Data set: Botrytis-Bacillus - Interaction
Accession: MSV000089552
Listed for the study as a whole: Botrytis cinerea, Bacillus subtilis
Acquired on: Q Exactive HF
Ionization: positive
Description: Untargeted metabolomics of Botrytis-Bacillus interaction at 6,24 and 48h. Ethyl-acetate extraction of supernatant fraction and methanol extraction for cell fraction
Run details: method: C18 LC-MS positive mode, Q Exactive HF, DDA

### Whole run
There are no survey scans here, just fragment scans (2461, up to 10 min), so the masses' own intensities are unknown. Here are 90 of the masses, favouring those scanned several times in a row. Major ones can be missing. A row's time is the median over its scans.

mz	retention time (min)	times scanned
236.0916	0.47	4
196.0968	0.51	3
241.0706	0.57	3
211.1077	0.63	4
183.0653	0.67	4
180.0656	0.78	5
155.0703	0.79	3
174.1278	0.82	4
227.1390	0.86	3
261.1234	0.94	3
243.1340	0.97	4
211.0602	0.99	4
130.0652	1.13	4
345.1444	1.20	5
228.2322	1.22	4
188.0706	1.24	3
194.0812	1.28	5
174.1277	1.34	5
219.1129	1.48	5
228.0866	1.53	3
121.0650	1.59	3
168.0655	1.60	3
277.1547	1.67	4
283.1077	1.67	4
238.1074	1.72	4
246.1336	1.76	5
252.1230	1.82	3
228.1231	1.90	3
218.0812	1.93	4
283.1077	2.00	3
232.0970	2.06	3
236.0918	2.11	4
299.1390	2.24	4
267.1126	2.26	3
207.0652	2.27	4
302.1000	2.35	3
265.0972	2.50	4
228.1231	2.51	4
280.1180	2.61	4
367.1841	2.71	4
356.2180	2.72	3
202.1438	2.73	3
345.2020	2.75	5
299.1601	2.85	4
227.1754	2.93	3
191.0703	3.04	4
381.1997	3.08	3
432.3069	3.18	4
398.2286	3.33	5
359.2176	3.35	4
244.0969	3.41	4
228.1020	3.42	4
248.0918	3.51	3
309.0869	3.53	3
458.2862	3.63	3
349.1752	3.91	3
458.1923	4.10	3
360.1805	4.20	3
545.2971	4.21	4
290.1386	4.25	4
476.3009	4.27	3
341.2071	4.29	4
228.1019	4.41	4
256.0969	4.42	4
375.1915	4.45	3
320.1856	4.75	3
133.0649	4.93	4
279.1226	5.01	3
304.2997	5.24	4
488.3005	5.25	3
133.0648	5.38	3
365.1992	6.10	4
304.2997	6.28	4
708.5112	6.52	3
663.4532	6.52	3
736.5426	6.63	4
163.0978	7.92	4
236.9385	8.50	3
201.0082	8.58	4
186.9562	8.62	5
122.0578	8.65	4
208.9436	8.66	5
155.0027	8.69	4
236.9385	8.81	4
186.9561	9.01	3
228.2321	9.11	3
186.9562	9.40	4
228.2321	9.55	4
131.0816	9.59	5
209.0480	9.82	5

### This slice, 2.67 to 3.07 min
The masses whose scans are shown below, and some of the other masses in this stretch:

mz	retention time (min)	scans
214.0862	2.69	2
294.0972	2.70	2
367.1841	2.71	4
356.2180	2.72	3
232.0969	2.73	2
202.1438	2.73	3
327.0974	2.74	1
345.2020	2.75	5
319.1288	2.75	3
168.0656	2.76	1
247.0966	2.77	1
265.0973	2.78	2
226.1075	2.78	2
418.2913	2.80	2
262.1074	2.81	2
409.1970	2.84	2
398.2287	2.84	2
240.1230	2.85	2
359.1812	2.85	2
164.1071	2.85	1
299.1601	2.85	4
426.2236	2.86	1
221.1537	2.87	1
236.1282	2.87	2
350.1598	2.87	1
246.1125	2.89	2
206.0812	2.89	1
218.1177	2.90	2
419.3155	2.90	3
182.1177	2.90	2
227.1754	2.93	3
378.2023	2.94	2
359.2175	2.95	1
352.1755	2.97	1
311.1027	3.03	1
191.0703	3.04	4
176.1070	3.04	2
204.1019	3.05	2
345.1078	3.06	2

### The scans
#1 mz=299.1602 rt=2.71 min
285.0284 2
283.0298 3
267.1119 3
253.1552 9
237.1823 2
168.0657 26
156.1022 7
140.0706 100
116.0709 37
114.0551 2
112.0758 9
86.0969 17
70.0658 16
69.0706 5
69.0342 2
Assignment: Likely formula C14H22N2O5 ([M+H]+, ion C14H23N2O5+). Class: Carboxylic acids and derivatives.
Candidates for C14H22N2O5 [M+H]+, with the chance of each: CCC(C)C(NC(=O)C1CO1)C(=O)N1CCCC1C(=O)O: 0.12; CCC(C)C(NC(=O)C(C)=O)C(=O)N1CCCC1C(=O)O (in silico): 0.08; something else: 0.80
Peaks: m/z 69.0706 C5H9+; m/z 70.0658 C4H8N+; m/z 86.0969 C5H12N+; m/z 112.0758 C6H10NO+; m/z 116.0709 C5H10NO2+; m/z 140.0706 C7H10NO2+; m/z 156.1022 C8H14NO2+; m/z 168.0657 C8H10NO3+; m/z 253.1552 C13H21N2O3+ loss of CH2O2

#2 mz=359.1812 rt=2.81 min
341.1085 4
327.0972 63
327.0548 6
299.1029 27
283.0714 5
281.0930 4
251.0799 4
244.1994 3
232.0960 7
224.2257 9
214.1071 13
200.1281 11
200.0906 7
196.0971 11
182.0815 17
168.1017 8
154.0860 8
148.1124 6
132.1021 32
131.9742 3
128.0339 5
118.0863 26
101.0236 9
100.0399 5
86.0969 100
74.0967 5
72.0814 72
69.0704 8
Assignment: Likely formula C16H26N2O7 ([M+H]+, ion C16H27N2O7+). Class: Carboxylic acids and derivatives.
Peaks: m/z 69.0704 C5H9+; m/z 72.0814 C4H10N+; m/z 74.0967 C4H12N+; m/z 86.0969 C5H12N+; m/z 100.0399 C4H6NO2+; m/z 101.0236 C4H5O3+; m/z 118.0863 C5H12NO2+; m/z 128.0339 C5H6NO3+; m/z 132.1021 C6H14NO2+; m/z 148.1124 C10H14N+; m/z 154.0860 C8H12NO2+; m/z 168.1017 C9H14NO2+; m/z 182.0815 C9H12NO3+; m/z 196.0971 C10H14NO3+; m/z 200.1281 C10H18NO3+; m/z 214.1071 C10H16NO4+

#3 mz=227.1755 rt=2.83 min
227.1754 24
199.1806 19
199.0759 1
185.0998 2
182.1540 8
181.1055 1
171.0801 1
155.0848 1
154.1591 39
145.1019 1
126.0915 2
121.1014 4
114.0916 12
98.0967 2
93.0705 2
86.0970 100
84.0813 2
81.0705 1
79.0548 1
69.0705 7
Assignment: The ion is C12H23N2O2+.
Peaks: m/z 69.0705 C5H9+; m/z 86.0970 C5H12N+; m/z 114.0916 C6H12NO+; m/z 154.1591 C10H20N+ loss of C2H3NO2; m/z 182.1540 C11H20NO+ loss of CH3NO; m/z 199.1806 C11H23N2O+ loss of CO; m/z 227.1754 precursor

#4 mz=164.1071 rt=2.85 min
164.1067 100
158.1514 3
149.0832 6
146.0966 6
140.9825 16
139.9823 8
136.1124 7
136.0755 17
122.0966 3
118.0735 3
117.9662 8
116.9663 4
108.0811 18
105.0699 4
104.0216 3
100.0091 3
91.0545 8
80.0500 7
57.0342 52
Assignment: Likely formula C10H13NO ([M+H]+, ion C10H14NO+).
Candidates for C10H13NO [M+H]+, with the chance of each: 5-propionyl-2,3-dihydro-1H-pyrrolizine, CCC(=O)c1ccc2n1CCC2: 0.41; something else: 0.59
Peaks: m/z 57.0342 C3H5O+; m/z 80.0500 C5H6N+ loss of C5H8O; m/z 91.0545 C7H7+ loss of C3H7NO; m/z 105.0699 C8H9+ loss of C2H5NO; m/z 108.0811 C7H10N+ loss of C3H4O; m/z 122.0966 C8H12N+ loss of C2H2O; m/z 136.0755 C8H10NO+ loss of C2H4; m/z 136.1124 C9H14N+ loss of CO; m/z 146.0966 C10H12N+ loss of H2O; m/z 149.0832 C9H11NO+•; m/z 164.1067 precursor

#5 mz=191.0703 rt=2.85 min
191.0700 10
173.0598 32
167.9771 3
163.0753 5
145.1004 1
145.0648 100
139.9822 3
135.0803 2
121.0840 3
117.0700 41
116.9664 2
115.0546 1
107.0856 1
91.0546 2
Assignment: The ion is C11H11O3+.
Peaks: m/z 117.0700 C9H9+ loss of C2H2O3; m/z 145.0648 C10H9O+ loss of CH2O2; m/z 163.0753 C10H11O2+ loss of CO; m/z 173.0598 C11H9O2+ loss of H2O; m/z 191.0700 precursor

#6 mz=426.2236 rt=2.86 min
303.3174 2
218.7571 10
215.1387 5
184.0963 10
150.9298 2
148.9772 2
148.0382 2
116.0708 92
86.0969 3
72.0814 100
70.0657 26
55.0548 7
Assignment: Ion formula probably C20H32N3O7+.
Peaks: m/z 55.0548 C4H7+; m/z 70.0657 C4H8N+; m/z 72.0814 C4H10N+; m/z 116.0708 C5H10NO2+; m/z 184.0963 C9H14NO3+; m/z 215.1387 C10H19N2O3+

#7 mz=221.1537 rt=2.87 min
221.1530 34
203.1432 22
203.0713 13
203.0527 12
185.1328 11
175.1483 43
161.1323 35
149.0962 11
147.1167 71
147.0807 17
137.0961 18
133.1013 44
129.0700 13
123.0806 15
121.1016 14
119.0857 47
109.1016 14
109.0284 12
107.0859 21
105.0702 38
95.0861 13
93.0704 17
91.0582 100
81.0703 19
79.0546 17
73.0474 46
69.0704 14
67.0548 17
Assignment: The ion is C14H21O2+.
Peaks: m/z 67.0548 C5H7+; m/z 69.0704 C5H9+; m/z 79.0546 C6H7+; m/z 81.0703 C6H9+; m/z 93.0704 C7H9+; m/z 95.0861 C7H11+; m/z 105.0702 C8H9+; m/z 107.0859 C8H11+; m/z 109.0284 C6H5O2+; m/z 109.1016 C8H13+; m/z 119.0857 C9H11+; m/z 121.1016 C9H13+; m/z 123.0806 C8H11O+ loss of C6H10O; m/z 133.1013 C10H13+ loss of C4H8O2; m/z 137.0961 C9H13O+ loss of C5H8O; m/z 147.0807 C10H11O+ loss of C4H10O; m/z 147.1167 C11H15+ loss of C3H6O2; m/z 149.0962 C10H13O+ loss of C4H8O; m/z 161.1323 C12H17+ loss of C2H4O2; m/z 175.1483 C13H19+ loss of CH2O2; m/z 185.1328 C14H17+ loss of 2 H2O; m/z 203.1432 C14H19O+ loss of H2O; m/z 221.1530 precursor

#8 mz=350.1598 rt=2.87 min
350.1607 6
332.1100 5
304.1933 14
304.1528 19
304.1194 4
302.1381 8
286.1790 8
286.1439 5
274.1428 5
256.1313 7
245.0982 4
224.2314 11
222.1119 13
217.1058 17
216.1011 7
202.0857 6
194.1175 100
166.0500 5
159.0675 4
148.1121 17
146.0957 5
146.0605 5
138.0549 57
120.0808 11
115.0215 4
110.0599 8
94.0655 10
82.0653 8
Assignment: Likely formula C18H23NO6 ([M+H]+, ion C18H24NO6+).
Peaks: m/z 82.0653 C5H8N+; m/z 94.0655 C6H8N+; m/z 110.0599 C6H8NO+; m/z 120.0808 C8H10N+; m/z 138.0549 C7H8NO2+; m/z 146.0605 C9H8NO+; m/z 148.1121 C10H14N+; m/z 166.0500 C8H8NO3+; m/z 194.1175 C11H16NO2+; m/z 286.1439 C17H20NO3+ loss of CH2O2 + H2O; m/z 304.1194 C16H18NO5+ loss of C2H6O; m/z 350.1607 precursor

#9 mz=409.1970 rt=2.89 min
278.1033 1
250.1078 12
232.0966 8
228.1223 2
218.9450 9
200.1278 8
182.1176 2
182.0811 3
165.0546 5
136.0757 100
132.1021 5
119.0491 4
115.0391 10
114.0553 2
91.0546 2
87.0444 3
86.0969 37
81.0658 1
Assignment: Likely formula C20H28N2O7 ([M+H]+, ion C20H29N2O7+).
Peaks: m/z 86.0969 C5H12N+; m/z 115.0391 C5H7O3+; m/z 119.0491 C8H7O+; m/z 132.1021 C6H14NO2+; m/z 136.0757 C8H10NO+; m/z 165.0546 C9H9O3+; m/z 200.1278 C10H18NO3+; m/z 232.0966 C13H14NO3+; m/z 250.1078 C13H16NO4+

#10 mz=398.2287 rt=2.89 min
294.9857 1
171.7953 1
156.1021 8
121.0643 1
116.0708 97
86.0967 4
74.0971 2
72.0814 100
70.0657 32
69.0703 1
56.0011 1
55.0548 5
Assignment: Likely formula C19H31N3O6 ([M+H]+, ion C19H32N3O6+).
Peaks: m/z 55.0548 C4H7+; m/z 70.0657 C4H8N+; m/z 72.0814 C4H10N+; m/z 86.0967 C5H12N+; m/z 116.0708 C5H10NO2+; m/z 156.1021 C8H14NO2+

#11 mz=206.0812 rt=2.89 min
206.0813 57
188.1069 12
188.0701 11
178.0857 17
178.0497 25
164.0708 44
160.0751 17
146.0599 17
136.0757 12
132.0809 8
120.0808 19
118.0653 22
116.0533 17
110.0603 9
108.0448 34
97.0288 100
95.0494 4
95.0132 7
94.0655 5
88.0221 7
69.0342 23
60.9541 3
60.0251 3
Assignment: The ion is C11H12NO3+.
Candidates for C11H11NO3 [M+H]+, with the chance of each: N-(4-hydroxyphenyl)-4-oxopent-2-enamide, CC(=O)C=CC(=O)Nc1ccc(O)cc1: 0.35; something else: 0.65
Peaks: m/z 69.0342 C4H5O+; m/z 94.0655 C6H8N+; m/z 95.0132 C5H3O2+; m/z 97.0288 C5H5O2+; m/z 108.0448 C6H6NO+ loss of C5H6O2; m/z 110.0603 C6H8NO+ loss of C5H4O2; m/z 118.0653 C8H8N+ loss of C3H4O3; m/z 120.0808 C8H10N+ loss of C3H2O3; m/z 132.0809 C9H10N+ loss of C2H2O3; m/z 136.0757 C8H10NO+ loss of C3H2O2; m/z 146.0599 C9H8NO+ loss of C2H4O2; m/z 160.0751 C10H10NO+ loss of CH2O2; m/z 164.0708 C9H10NO2+ loss of C2H2O; m/z 178.0497 C9H8NO3+ loss of C2H4; m/z 178.0857 C10H12NO2+ loss of CO; m/z 188.0701 C11H10NO2+ loss of H2O; m/z 206.0813 precursor

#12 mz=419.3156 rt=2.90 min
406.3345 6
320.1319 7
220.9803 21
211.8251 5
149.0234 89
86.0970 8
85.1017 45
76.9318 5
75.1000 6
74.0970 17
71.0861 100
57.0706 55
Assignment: Likely formula C26H42O4 ([M+H]+, ion C26H43O4+).
Peaks: m/z 57.0706 C4H9+; m/z 71.0861 C5H11+; m/z 85.1017 C6H13+; m/z 149.0234 C8H5O3+

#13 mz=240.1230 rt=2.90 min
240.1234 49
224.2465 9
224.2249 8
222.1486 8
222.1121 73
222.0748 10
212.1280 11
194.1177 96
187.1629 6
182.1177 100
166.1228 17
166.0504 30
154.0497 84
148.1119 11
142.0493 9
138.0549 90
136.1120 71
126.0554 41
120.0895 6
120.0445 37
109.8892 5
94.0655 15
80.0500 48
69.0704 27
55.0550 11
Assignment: Likely formula C12H17NO4 ([M+H]+, ion C12H18NO4+).
Peaks: m/z 55.0550 C4H7+; m/z 69.0704 C5H9+; m/z 80.0500 C5H6N+; m/z 94.0655 C6H8N+; m/z 120.0445 C7H6NO+; m/z 126.0554 C6H8NO2+; m/z 136.1120 C9H14N+; m/z 138.0549 C7H8NO2+; m/z 142.0493 C6H8NO3+ loss of C6H10O; m/z 148.1119 C10H14N+ loss of C2H4O4; m/z 154.0497 C7H8NO3+ loss of C5H10O; m/z 166.0504 C8H8NO3+ loss of C4H10O; m/z 166.1228 C10H16NO+ loss of C2H2O3; m/z 182.1177 C10H16NO2+ loss of C2H2O2; m/z 194.1177 C11H16NO2+ loss of CH2O2; m/z 212.1280 C11H18NO3+ loss of CO; m/z 222.1121 C12H16NO3+ loss of H2O; m/z 240.1234 precursor

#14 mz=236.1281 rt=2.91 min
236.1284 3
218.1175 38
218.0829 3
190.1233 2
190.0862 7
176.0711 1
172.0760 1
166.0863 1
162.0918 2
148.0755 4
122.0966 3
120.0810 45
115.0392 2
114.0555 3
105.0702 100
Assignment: Likely formula C13H17NO3 ([M+H]+, ion C13H18NO3+).
Peaks: m/z 105.0702 C8H9+; m/z 120.0810 C8H10N+; m/z 190.0862 C11H12NO2+ loss of C2H6O; m/z 218.1175 C13H16NO2+ loss of H2O; m/z 236.1284 precursor

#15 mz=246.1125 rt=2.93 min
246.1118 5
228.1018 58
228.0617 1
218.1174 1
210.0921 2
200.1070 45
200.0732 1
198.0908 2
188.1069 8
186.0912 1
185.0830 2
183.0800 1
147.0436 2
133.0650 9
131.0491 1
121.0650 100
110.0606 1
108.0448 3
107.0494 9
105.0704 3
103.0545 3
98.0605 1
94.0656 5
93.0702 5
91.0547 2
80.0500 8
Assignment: The ion is C14H16NO3+.
Peaks: m/z 80.0500 C5H6N+; m/z 93.0702 C7H9+; m/z 94.0656 C6H8N+; m/z 107.0494 C7H7O+; m/z 121.0650 C8H9O+; m/z 133.0650 C9H9O+; m/z 188.1069 C12H14NO+ loss of C2H2O2; m/z 200.1070 C13H14NO+ loss of CH2O2; m/z 228.1018 C14H14NO2+ loss of H2O; m/z 246.1118 precursor

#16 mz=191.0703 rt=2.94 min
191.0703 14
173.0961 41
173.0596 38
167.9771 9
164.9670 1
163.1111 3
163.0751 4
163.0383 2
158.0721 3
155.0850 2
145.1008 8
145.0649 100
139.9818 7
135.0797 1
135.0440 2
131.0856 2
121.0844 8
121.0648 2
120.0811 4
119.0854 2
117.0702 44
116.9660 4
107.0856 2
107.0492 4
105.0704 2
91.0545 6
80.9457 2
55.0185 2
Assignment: The ion is C11H11O3+.
Peaks: m/z 91.0545 C7H7+; m/z 107.0492 C7H7O+ loss of C4H4O2; m/z 117.0702 C9H9+ loss of C2H2O3; m/z 145.0649 C10H9O+ loss of CH2O2; m/z 173.0596 C11H9O2+ loss of H2O; m/z 191.0703 precursor

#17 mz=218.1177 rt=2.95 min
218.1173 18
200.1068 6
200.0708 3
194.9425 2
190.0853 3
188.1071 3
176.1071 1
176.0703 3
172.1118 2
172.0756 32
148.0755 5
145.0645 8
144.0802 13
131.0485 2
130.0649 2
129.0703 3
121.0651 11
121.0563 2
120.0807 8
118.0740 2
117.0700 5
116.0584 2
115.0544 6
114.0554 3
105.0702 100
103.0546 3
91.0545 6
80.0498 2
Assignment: Elutes with scan 14, and together they fit one molecule, C13H17NO3, as [M+H]+ there and [M+H-H2O]+ here. The ion is then C13H16NO2+.
Peaks: m/z 91.0545 C7H7+; m/z 105.0702 C8H9+; m/z 115.0544 C9H7+; m/z 117.0700 C9H9+; m/z 120.0807 C8H10N+ loss of C5H6O2; m/z 121.0651 C8H9O+ loss of C5H7NO; m/z 144.0802 C10H10N+ loss of C3H6O2; m/z 145.0645 C10H9O+ loss of C3H7NO; m/z 148.0755 C9H10NO+ loss of C4H6O; m/z 172.0756 C11H10NO+ loss of C2H6O; m/z 200.1068 C13H14NO+ loss of H2O; m/z 218.1173 precursor

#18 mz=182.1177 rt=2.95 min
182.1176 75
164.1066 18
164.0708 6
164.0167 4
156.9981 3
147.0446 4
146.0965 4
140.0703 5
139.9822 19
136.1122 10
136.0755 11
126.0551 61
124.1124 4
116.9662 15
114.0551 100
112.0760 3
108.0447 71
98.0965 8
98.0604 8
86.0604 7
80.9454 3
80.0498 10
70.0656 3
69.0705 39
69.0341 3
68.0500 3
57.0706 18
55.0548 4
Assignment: The ion is C10H16NO2+.
Peaks: m/z 55.0548 C4H7+; m/z 57.0706 C4H9+; m/z 69.0705 C5H9+; m/z 80.0498 C5H6N+; m/z 86.0604 C4H8NO+ loss of C6H8O; m/z 98.0604 C5H8NO+ loss of C5H8O; m/z 98.0965 C6H12N+ loss of C4H4O2; m/z 108.0447 C6H6NO+ loss of C4H10O; m/z 114.0551 C5H8NO2+ loss of C5H8; m/z 126.0551 C6H8NO2+ loss of C4H8; m/z 136.0755 C8H10NO+ loss of C2H6O; m/z 136.1122 C9H14N+ loss of CH2O2; m/z 140.0703 C7H10NO2+ loss of C3H6; m/z 164.1066 C10H14NO+ loss of H2O; m/z 182.1176 precursor

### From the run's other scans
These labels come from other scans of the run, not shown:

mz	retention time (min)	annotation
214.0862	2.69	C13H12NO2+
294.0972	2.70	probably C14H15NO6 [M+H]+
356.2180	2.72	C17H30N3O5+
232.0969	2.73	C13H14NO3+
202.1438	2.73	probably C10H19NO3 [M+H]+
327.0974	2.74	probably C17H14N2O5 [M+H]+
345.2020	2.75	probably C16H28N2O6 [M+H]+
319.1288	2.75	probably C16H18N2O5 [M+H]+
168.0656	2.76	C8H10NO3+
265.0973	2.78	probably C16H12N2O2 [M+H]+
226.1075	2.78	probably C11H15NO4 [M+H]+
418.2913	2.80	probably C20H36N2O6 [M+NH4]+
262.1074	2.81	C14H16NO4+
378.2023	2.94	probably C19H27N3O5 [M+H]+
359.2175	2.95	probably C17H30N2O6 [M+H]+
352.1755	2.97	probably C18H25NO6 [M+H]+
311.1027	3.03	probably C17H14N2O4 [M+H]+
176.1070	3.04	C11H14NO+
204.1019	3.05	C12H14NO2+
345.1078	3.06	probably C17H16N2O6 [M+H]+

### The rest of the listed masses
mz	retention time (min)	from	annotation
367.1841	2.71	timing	probably [M+Na]+ of the molecule that gives 345.2020 (C16H28N2O6)
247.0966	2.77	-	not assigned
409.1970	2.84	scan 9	probably C20H28N2O7 [M+H]+
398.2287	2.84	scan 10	probably C19H31N3O6 [M+H]+
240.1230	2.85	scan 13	probably C12H17NO4 [M+H]+
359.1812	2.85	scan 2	probably C16H26N2O7 [M+H]+
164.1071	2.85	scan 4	probably C10H13NO [M+H]+
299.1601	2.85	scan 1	probably C14H22N2O5 [M+H]+
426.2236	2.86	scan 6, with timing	probably [M+NH4]+ of the molecule that gives 409.1970 (C20H28N2O7)
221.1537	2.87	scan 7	C14H21O2+
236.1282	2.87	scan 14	probably C13H17NO3 [M+H]+
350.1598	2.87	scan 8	probably C18H23NO6 [M+H]+
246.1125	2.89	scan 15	C14H16NO3+
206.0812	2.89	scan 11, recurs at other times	C11H12NO3+ (perhaps background, or a peak's tail)
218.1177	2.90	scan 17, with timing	probably [M+H-H2O]+ of the molecule that gives 236.1282 (C13H17NO3)
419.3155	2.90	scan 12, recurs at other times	probably C26H42O4 [M+H]+ (perhaps background, or a peak's tail)
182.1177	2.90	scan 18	C10H16NO2+
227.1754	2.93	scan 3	C12H23N2O2+
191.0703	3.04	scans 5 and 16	C11H11O3+

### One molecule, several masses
- At 2.75 min, 2 masses probably come from one molecule, C16H28N2O6: 345.2020 [M+H]+ and 367.1841 [M+Na]+.
- At 2.84 min, 2 masses probably come from one molecule, C20H28N2O7: 409.1970 [M+H]+ and 426.2236 [M+NH4]+.
- At 2.87 min, 2 masses probably come from one molecule, C13H17NO3: 236.1282 [M+H]+ and 218.1177 [M+H-H2O]+.